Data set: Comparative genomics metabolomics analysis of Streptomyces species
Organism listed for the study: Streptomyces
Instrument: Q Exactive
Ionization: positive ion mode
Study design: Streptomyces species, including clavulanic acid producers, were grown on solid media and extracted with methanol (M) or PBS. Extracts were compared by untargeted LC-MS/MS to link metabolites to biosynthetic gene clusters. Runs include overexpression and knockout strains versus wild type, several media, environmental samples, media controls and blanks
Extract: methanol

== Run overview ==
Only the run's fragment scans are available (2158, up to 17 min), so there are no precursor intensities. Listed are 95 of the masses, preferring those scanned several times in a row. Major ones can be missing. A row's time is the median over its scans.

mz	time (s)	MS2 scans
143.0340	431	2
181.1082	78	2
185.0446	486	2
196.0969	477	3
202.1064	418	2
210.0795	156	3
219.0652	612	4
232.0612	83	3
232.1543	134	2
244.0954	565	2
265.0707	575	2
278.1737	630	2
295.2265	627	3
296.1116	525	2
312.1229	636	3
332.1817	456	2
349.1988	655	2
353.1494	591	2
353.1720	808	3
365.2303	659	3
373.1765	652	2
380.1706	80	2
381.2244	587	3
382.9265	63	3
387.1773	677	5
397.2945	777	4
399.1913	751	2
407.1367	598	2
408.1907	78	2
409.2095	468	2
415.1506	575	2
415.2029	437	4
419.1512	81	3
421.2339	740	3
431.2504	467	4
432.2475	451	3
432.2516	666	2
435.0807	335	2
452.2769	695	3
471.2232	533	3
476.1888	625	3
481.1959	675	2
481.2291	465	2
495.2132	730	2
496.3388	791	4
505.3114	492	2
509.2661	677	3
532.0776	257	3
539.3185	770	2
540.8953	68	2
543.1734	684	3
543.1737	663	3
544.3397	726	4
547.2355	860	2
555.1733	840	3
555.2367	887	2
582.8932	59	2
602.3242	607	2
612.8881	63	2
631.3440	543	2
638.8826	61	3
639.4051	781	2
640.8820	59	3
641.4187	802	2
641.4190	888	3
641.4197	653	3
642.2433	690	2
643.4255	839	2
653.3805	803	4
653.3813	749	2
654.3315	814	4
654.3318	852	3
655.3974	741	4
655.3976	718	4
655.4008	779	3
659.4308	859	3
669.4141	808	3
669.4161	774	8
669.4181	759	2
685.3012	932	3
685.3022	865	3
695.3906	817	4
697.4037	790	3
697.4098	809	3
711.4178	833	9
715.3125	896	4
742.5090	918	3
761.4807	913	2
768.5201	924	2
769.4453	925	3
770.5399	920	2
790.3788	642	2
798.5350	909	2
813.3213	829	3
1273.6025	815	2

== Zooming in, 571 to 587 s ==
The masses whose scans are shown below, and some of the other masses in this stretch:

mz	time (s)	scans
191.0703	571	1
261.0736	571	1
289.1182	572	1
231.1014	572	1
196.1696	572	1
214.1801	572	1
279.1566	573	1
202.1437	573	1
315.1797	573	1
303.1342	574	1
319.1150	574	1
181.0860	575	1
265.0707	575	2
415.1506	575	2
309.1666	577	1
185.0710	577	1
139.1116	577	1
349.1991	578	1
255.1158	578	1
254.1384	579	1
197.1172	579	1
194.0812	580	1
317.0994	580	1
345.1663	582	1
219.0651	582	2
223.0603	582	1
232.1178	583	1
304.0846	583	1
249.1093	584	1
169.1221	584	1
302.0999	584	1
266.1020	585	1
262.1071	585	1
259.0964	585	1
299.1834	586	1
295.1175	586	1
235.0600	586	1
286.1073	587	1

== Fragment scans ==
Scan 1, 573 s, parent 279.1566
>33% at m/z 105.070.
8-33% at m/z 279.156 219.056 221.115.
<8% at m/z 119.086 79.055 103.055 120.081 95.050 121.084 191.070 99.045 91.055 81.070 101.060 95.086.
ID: C14H24NaO4+; most likely C14H24O4 as [M+Na]+. No structure assigned. A better scan would help confirm this. Estimated probability 0.75.
Annotated peaks:
  m/z 105.070 C8H9+
  m/z 119.086 C9H11+
  m/z 221.115 C11H18NaO3+
  m/z 279.156 C14H24NaO4+ (precursor)

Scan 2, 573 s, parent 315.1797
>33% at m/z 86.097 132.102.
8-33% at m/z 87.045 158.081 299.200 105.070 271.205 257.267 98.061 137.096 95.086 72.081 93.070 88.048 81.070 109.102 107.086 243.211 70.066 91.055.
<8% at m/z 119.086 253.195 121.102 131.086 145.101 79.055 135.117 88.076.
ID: Fragments with one fitting formula: 145.101 C11H13+, 137.096 C9H13O+, 135.117 C10H15+, 132.102 C6H14NO2+, 131.086 C10H11+, 121.102 C9H13+, 119.086 C9H11+, 109.102 C8H13+, 107.086 C8H11+, 105.070 C8H9+, 98.061 C5H8NO+, 95.086 C7H11+, 93.070 C7H9+, 91.055 C7H7+, 88.076 C4H10NO+, 87.045 C4H7O2+, 86.097 C5H12N+, 81.070 C6H9+, 79.055 C6H7+, 72.081 C4H10N+. Commonly read as 86.097 (leucine or isoleucine immonium), though other structures fit.

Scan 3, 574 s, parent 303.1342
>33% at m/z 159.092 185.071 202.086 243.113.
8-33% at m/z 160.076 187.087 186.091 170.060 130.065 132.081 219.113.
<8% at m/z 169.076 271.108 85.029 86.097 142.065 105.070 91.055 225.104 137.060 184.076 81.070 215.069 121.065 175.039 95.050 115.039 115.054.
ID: Level 3: related to the [M+H]+ ion of 3-hydroxypentanoyl tryptophan, CCC(O)CC(=O)NC(Cc1c[nH]c2ccccc12)C(=O)O, with -H2 (-2.0157 Da). Formula C16H18N2O4, [M+H]+. Likely change: two fewer hydrogens (one more ring or double bond). Treat the relationship as a lead only.
Annotated peaks:
  m/z 85.029 C4H5O2+
  m/z 86.097 C5H12N+
  m/z 115.039 C5H7O3+
  m/z 115.054 C9H7+
  m/z 130.065 C9H8N+
  m/z 132.081 C9H10N+
  m/z 142.065 C10H8N+
  m/z 159.092 C10H11N2+
  m/z 160.076 C10H10NO+
  m/z 169.076 C11H9N2+
  m/z 170.060 C11H8NO+
  m/z 184.076 C12H10NO+
  m/z 185.071 C11H9N2O+
  m/z 187.087 C11H11N2O+
  m/z 202.086 C12H12NO2+
  m/z 219.113 C12H15N2O2+
  m/z 225.104 C14H13N2O+
  m/z 243.113 C14H15N2O2+
  m/z 271.108 C15H15N2O3+

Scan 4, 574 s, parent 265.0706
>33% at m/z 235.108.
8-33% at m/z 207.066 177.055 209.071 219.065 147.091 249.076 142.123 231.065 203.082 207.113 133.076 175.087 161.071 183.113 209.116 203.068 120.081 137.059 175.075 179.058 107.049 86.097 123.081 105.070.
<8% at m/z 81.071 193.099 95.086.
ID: Composition C13H13O6+; not identified further. Some main peaks are unassigned, so the spectrum may be mixed.

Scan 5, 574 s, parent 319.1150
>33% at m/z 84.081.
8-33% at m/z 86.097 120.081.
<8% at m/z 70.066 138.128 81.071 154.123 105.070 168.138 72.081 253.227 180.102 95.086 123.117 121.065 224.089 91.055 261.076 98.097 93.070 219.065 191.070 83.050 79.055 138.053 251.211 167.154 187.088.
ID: Candidate ion formulas, none certain: C13H23N2O3S2+, score 0.09. Fragments with one fitting formula: 138.128 C9H16N+, 120.081 C8H10N+, 86.097 C5H12N+, 84.081 C5H10N+. Commonly read as 86.097 (leucine or isoleucine immonium), 84.081 (lysine or pipecolate immonium), though other structures fit.

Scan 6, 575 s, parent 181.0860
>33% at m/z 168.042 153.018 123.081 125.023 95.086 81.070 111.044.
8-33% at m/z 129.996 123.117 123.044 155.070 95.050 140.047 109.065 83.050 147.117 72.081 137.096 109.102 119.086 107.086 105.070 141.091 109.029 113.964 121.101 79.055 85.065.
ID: C10H13O3+; most likely C10H12O3 as [M+H]+. No structure assigned. Estimated probability 0.82.
Annotated peaks:
  m/z 79.055 C6H7+
  m/z 81.070 C6H9+
  m/z 83.050 C5H7O+
  m/z 85.065 C5H9O+
  m/z 95.050 C6H7O+
  m/z 95.086 C7H11+
  m/z 105.070 C8H9+
  m/z 107.086 C8H11+
  m/z 109.029 C6H5O2+
  m/z 109.065 C7H9O+
  m/z 109.102 C8H13+
  m/z 111.044 C6H7O2+
  m/z 119.086 C9H11+
  m/z 123.044 C7H7O2+
  m/z 123.081 C8H11O+
  m/z 125.023 C6H5O3+
  m/z 137.096 C9H13O+
  m/z 140.047 C7H8O3+•
  m/z 155.070 C8H11O3+

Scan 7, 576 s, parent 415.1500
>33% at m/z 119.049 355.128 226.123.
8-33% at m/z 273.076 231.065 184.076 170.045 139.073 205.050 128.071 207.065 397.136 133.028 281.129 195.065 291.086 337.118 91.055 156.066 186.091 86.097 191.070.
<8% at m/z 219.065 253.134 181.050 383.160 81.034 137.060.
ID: Fragments with one fitting formula: 156.066 C7H10NO3+, 137.060 C8H9O2+, 128.071 C6H10NO2+, 91.055 C7H7+, 86.097 C5H12N+, 81.034 C5H5O+.

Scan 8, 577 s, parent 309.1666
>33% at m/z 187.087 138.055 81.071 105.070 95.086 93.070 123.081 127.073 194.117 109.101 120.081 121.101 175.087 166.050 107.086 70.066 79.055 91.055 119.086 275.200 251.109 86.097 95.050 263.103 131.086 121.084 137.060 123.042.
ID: Fragments with one fitting formula: 131.086 C10H11+, 123.081 C8H11O+, 121.101 C9H13+, 119.086 C9H11+, 109.101 C8H13+, 107.086 C8H11+, 105.070 C8H9+, 95.086 C7H11+, 95.050 C6H7O+, 93.070 C7H9+, 91.055 C7H7+, 86.097 C5H12N+, 81.071 C6H9+, 79.055 C6H7+. Commonly read as 91.055 (benzyl or tropylium), 86.097 (leucine or isoleucine immonium), though other structures fit.

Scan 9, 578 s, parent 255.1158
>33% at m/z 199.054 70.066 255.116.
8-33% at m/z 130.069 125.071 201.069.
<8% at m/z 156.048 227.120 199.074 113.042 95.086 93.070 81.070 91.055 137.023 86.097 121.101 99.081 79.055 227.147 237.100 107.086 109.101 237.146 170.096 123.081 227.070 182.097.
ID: Composition C12H19N2O2S+; not identified further. Estimated probability 0.99.
Annotated peaks:
  m/z 70.066 C4H8N+
  m/z 81.070 C6H9+
  m/z 91.055 C7H7+
  m/z 93.070 C7H9+
  m/z 95.086 C7H11+
  m/z 113.042 C6H9S+
  m/z 125.071 C6H9N2O+
  m/z 130.069 C6H12NS+
  m/z 156.048 C7H10NOS+
  m/z 199.054 C8H11N2O2S+
  m/z 201.069 C8H13N2O2S+
  m/z 255.116 C12H19N2O2S+ (precursor)

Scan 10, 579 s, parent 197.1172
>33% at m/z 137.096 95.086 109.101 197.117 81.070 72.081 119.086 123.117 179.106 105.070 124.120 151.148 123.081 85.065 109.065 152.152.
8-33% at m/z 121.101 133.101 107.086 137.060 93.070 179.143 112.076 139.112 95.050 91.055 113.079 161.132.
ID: Losses from the precursor: H2O to 179.106, C2H4O2 to 137.096, CH2O2 + H2O to 133.101, C2H2O3 to 123.117. Fragments with one fitting formula: 139.112 C9H15O+, 137.096 C9H13O+, 133.101 C10H13+, 123.117 C9H15+, 123.081 C8H11O+, 121.101 C9H13+, 119.086 C9H11+, 109.101 C8H13+, 109.065 C7H9O+, 107.086 C8H11+, 105.070 C8H9+, 95.086 C7H11+, 95.050 C6H7O+, 93.070 C7H9+, 91.055 C7H7+, 85.065 C5H9O+, 81.070 C6H9+, 72.081 C4H10N+. Commonly read as 91.055 (benzyl or tropylium), though other structures fit.

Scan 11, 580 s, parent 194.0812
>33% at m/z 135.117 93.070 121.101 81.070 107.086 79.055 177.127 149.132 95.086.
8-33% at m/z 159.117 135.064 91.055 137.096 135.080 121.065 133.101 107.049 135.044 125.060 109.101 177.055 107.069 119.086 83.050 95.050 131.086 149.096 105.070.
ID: Ion formula probably C10H12NO3+. Estimated probability 0.79.
Annotated peaks:
  m/z 79.055 C6H7+
  m/z 81.070 C6H9+
  m/z 83.050 C5H7O+
  m/z 91.055 C7H7+
  m/z 93.070 C7H9+
  m/z 95.050 C6H7O+
  m/z 95.086 C7H11+
  m/z 105.070 C8H9+
  m/z 107.049 C7H7O+
  m/z 107.086 C8H11+
  m/z 119.086 C9H11+
  m/z 121.065 C8H9O+
  m/z 125.060 C7H9O2+
  m/z 135.044 C8H7O2+
  m/z 135.080 C9H11O+
  m/z 177.055 C10H9O3+

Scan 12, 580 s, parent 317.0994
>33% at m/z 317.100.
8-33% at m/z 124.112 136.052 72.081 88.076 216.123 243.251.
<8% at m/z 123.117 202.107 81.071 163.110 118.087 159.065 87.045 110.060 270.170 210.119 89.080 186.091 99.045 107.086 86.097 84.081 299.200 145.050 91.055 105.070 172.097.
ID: Fragments with one fitting formula: 172.097 C8H14NO3+, 145.050 C6H9O4+, 124.112 C8H14N+, 123.117 C9H15+, 118.087 C5H12NO2+, 110.060 C6H8NO+, 107.086 C8H11+, 105.070 C8H9+, 99.045 C5H7O2+, 91.055 C7H7+, 88.076 C4H10NO+, 87.045 C4H7O2+, 86.097 C5H12N+, 84.081 C5H10N+, 81.071 C6H9+.

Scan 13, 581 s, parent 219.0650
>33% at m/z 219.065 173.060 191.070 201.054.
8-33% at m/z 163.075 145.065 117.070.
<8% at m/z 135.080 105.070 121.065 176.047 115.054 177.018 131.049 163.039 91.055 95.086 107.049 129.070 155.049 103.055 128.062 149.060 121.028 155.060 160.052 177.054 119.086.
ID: C12H11O4+; most likely C12H10O4 as [M+H]+. No structure assigned. Estimated probability 0.82.
Annotated peaks:
  m/z 91.055 C7H7+
  m/z 103.055 C8H7+
  m/z 105.070 C8H9+
  m/z 107.049 C7H7O+
  m/z 115.054 C9H7+
  m/z 117.070 C9H9+
  m/z 121.065 C8H9O+
  m/z 129.070 C10H9+
  m/z 131.049 C9H7O+
  m/z 135.080 C9H11O+
  m/z 145.065 C10H9O+
  m/z 149.060 C9H9O2+
  m/z 155.049 C11H7O+
  m/z 163.039 C9H7O3+
  m/z 163.075 C10H11O2+
  m/z 173.060 C11H9O2+
  m/z 176.047 C10H8O3+•
  m/z 177.018 C9H5O4+
  m/z 191.070 C11H11O3+
  m/z 201.054 C12H9O3+
  m/z 219.065 C12H11O4+ (precursor)
Structure candidates for C12H10O4 [M+H]+, most likely first:
  11% Orthosporinin, CC=Cc1cc2cc(O)cc(O)c2c(=O)o1
  89% none of these

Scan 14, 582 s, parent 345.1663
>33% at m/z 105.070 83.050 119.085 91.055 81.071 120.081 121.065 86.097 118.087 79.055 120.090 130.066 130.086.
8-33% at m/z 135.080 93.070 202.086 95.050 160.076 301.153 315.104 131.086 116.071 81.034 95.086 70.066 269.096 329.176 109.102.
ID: Fragments with one fitting formula: 135.080 C9H11O+, 131.086 C10H11+, 130.086 C6H12NO2+, 130.066 C9H8N+, 121.065 C8H9O+, 120.081 C8H10N+, 118.087 C5H12NO2+, 116.071 C5H10NO2+, 109.102 C8H13+, 105.070 C8H9+, 95.086 C7H11+, 95.050 C6H7O+, 93.070 C7H9+, 91.055 C7H7+, 86.097 C5H12N+, 83.050 C5H7O+, 81.071 C6H9+, 79.055 C6H7+. Commonly read as 130.066 (indole methylene), 120.081 (phenylalanine immonium), 91.055 (benzyl or tropylium), though other structures fit.

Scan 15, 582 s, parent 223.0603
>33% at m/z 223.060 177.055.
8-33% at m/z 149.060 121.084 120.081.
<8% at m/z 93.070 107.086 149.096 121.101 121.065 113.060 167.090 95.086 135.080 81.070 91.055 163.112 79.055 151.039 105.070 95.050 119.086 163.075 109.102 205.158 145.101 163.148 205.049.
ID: Best formula C11H10O5 as [M+H]+; not identified further.
Annotated peaks:
  m/z 93.070 C7H9+
  m/z 107.086 C8H11+
  m/z 121.065 C8H9O+
  m/z 149.060 C9H9O2+
  m/z 177.055 C10H9O3+
  m/z 223.060 C11H11O5+ (precursor)

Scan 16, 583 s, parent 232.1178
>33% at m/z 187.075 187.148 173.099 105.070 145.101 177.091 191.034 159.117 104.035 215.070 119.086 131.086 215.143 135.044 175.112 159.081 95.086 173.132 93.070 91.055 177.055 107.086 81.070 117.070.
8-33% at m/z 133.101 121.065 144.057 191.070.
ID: Ion formula probably C10H18NO5+. This ion alone may not settle the call. Some main peaks are unassigned, so the spectrum may be mixed.

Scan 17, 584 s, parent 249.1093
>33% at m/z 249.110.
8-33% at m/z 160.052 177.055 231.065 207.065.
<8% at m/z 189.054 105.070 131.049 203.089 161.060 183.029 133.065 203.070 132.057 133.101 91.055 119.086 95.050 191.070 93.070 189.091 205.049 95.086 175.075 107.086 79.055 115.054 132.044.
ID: C12H18NaO4+; most likely C12H18O4 as [M+Na]+. No structure assigned. A better scan would help confirm this. Estimated probability 0.82.
Annotated peaks:
  m/z 79.055 C6H7+
  m/z 91.055 C7H7+
  m/z 93.070 C7H9+
  m/z 95.050 C6H7O+
  m/z 95.086 C7H11+
  m/z 105.070 C8H9+
  m/z 107.086 C8H11+
  m/z 115.054 C9H7+
  m/z 119.086 C9H11+
  m/z 131.049 C9H7O+
  m/z 132.057 C9H8O+•
  m/z 133.065 C9H9O+
  m/z 133.101 C10H13+
  m/z 161.060 C10H9O2+
  m/z 189.054 C9H10NaO3+
  m/z 189.091 C12H13O2+
  m/z 249.110 C12H18NaO4+ (precursor)

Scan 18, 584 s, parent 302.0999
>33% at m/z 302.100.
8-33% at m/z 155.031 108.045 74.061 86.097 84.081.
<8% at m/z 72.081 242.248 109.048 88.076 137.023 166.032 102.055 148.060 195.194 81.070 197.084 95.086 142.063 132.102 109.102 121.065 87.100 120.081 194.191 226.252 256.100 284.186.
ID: C14H17NNaO5+; most likely C14H17NO5 as [M+Na]+. No structure assigned. Estimated probability 0.94.
Annotated peaks:
  m/z 72.081 C4H10N+
  m/z 74.061 C3H8NO+
  m/z 81.070 C6H9+
  m/z 84.081 C5H10N+
  m/z 86.097 C5H12N+
  m/z 88.076 C4H10NO+
  m/z 95.086 C7H11+
  m/z 102.055 C4H8NO2+
  m/z 108.045 C6H6NO+
  m/z 109.102 C8H13+
  m/z 120.081 C8H10N+
  m/z 121.065 C8H9O+
  m/z 132.102 C6H14NO2+
  m/z 137.023 C7H5O3+
  m/z 142.063 C8H9NNa+
  m/z 148.060 C5H10NO4+
  m/z 155.031 C5H8NaO4+
  m/z 197.084 C13H11NO+•
  m/z 302.100 C14H17NNaO5+ (precursor)

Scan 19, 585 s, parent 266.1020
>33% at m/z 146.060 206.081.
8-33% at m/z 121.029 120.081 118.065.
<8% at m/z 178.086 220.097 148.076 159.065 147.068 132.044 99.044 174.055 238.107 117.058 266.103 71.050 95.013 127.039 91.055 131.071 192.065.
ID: Composition C13H16NO5+; not identified further. Estimated probability 0.99.
Annotated peaks:
  m/z 118.065 C8H8N+
  m/z 120.081 C8H10N+
  m/z 121.029 C7H5O2+
  m/z 146.060 C9H8NO+
  m/z 148.076 C9H10NO+
  m/z 178.086 C10H12NO2+
  m/z 206.081 C11H12NO3+
  m/z 220.097 C12H14NO3+
  m/z 266.103 C13H16NO5+ (precursor)

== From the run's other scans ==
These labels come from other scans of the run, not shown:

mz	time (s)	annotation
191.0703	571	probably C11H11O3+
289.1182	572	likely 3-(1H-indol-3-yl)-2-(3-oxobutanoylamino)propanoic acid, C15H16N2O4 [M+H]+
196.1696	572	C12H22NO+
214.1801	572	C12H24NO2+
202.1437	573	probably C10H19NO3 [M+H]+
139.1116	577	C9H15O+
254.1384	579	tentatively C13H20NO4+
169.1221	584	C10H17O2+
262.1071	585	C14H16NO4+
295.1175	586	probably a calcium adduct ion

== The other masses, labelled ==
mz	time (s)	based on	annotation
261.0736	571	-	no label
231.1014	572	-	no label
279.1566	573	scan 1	probably C14H24O4 [M+Na]+
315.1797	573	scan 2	no label
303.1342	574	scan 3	probably C16H18N2O4 [M+H]+
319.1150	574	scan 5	no label
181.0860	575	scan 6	probably C10H12O3 [M+H]+
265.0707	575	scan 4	probably C13H13O6+ (the spectrum may be mixed)
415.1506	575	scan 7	no label
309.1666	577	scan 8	no label
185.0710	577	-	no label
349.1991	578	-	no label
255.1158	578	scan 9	C12H19N2O2S+
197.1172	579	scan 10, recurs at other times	no label (perhaps background, or a peak's tail)
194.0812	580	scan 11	tentatively C10H12NO3+
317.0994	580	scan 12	no label
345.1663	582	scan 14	no label
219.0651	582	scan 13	probably C12H10O4 [M+H]+
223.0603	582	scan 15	probably C11H10O5 [M+H]+
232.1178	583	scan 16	tentatively C10H18NO5+ (the spectrum may be mixed)
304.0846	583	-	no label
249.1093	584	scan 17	probably C12H18O4 [M+Na]+
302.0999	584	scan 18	probably C14H17NO5 [M+Na]+
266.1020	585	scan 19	C13H16NO5+
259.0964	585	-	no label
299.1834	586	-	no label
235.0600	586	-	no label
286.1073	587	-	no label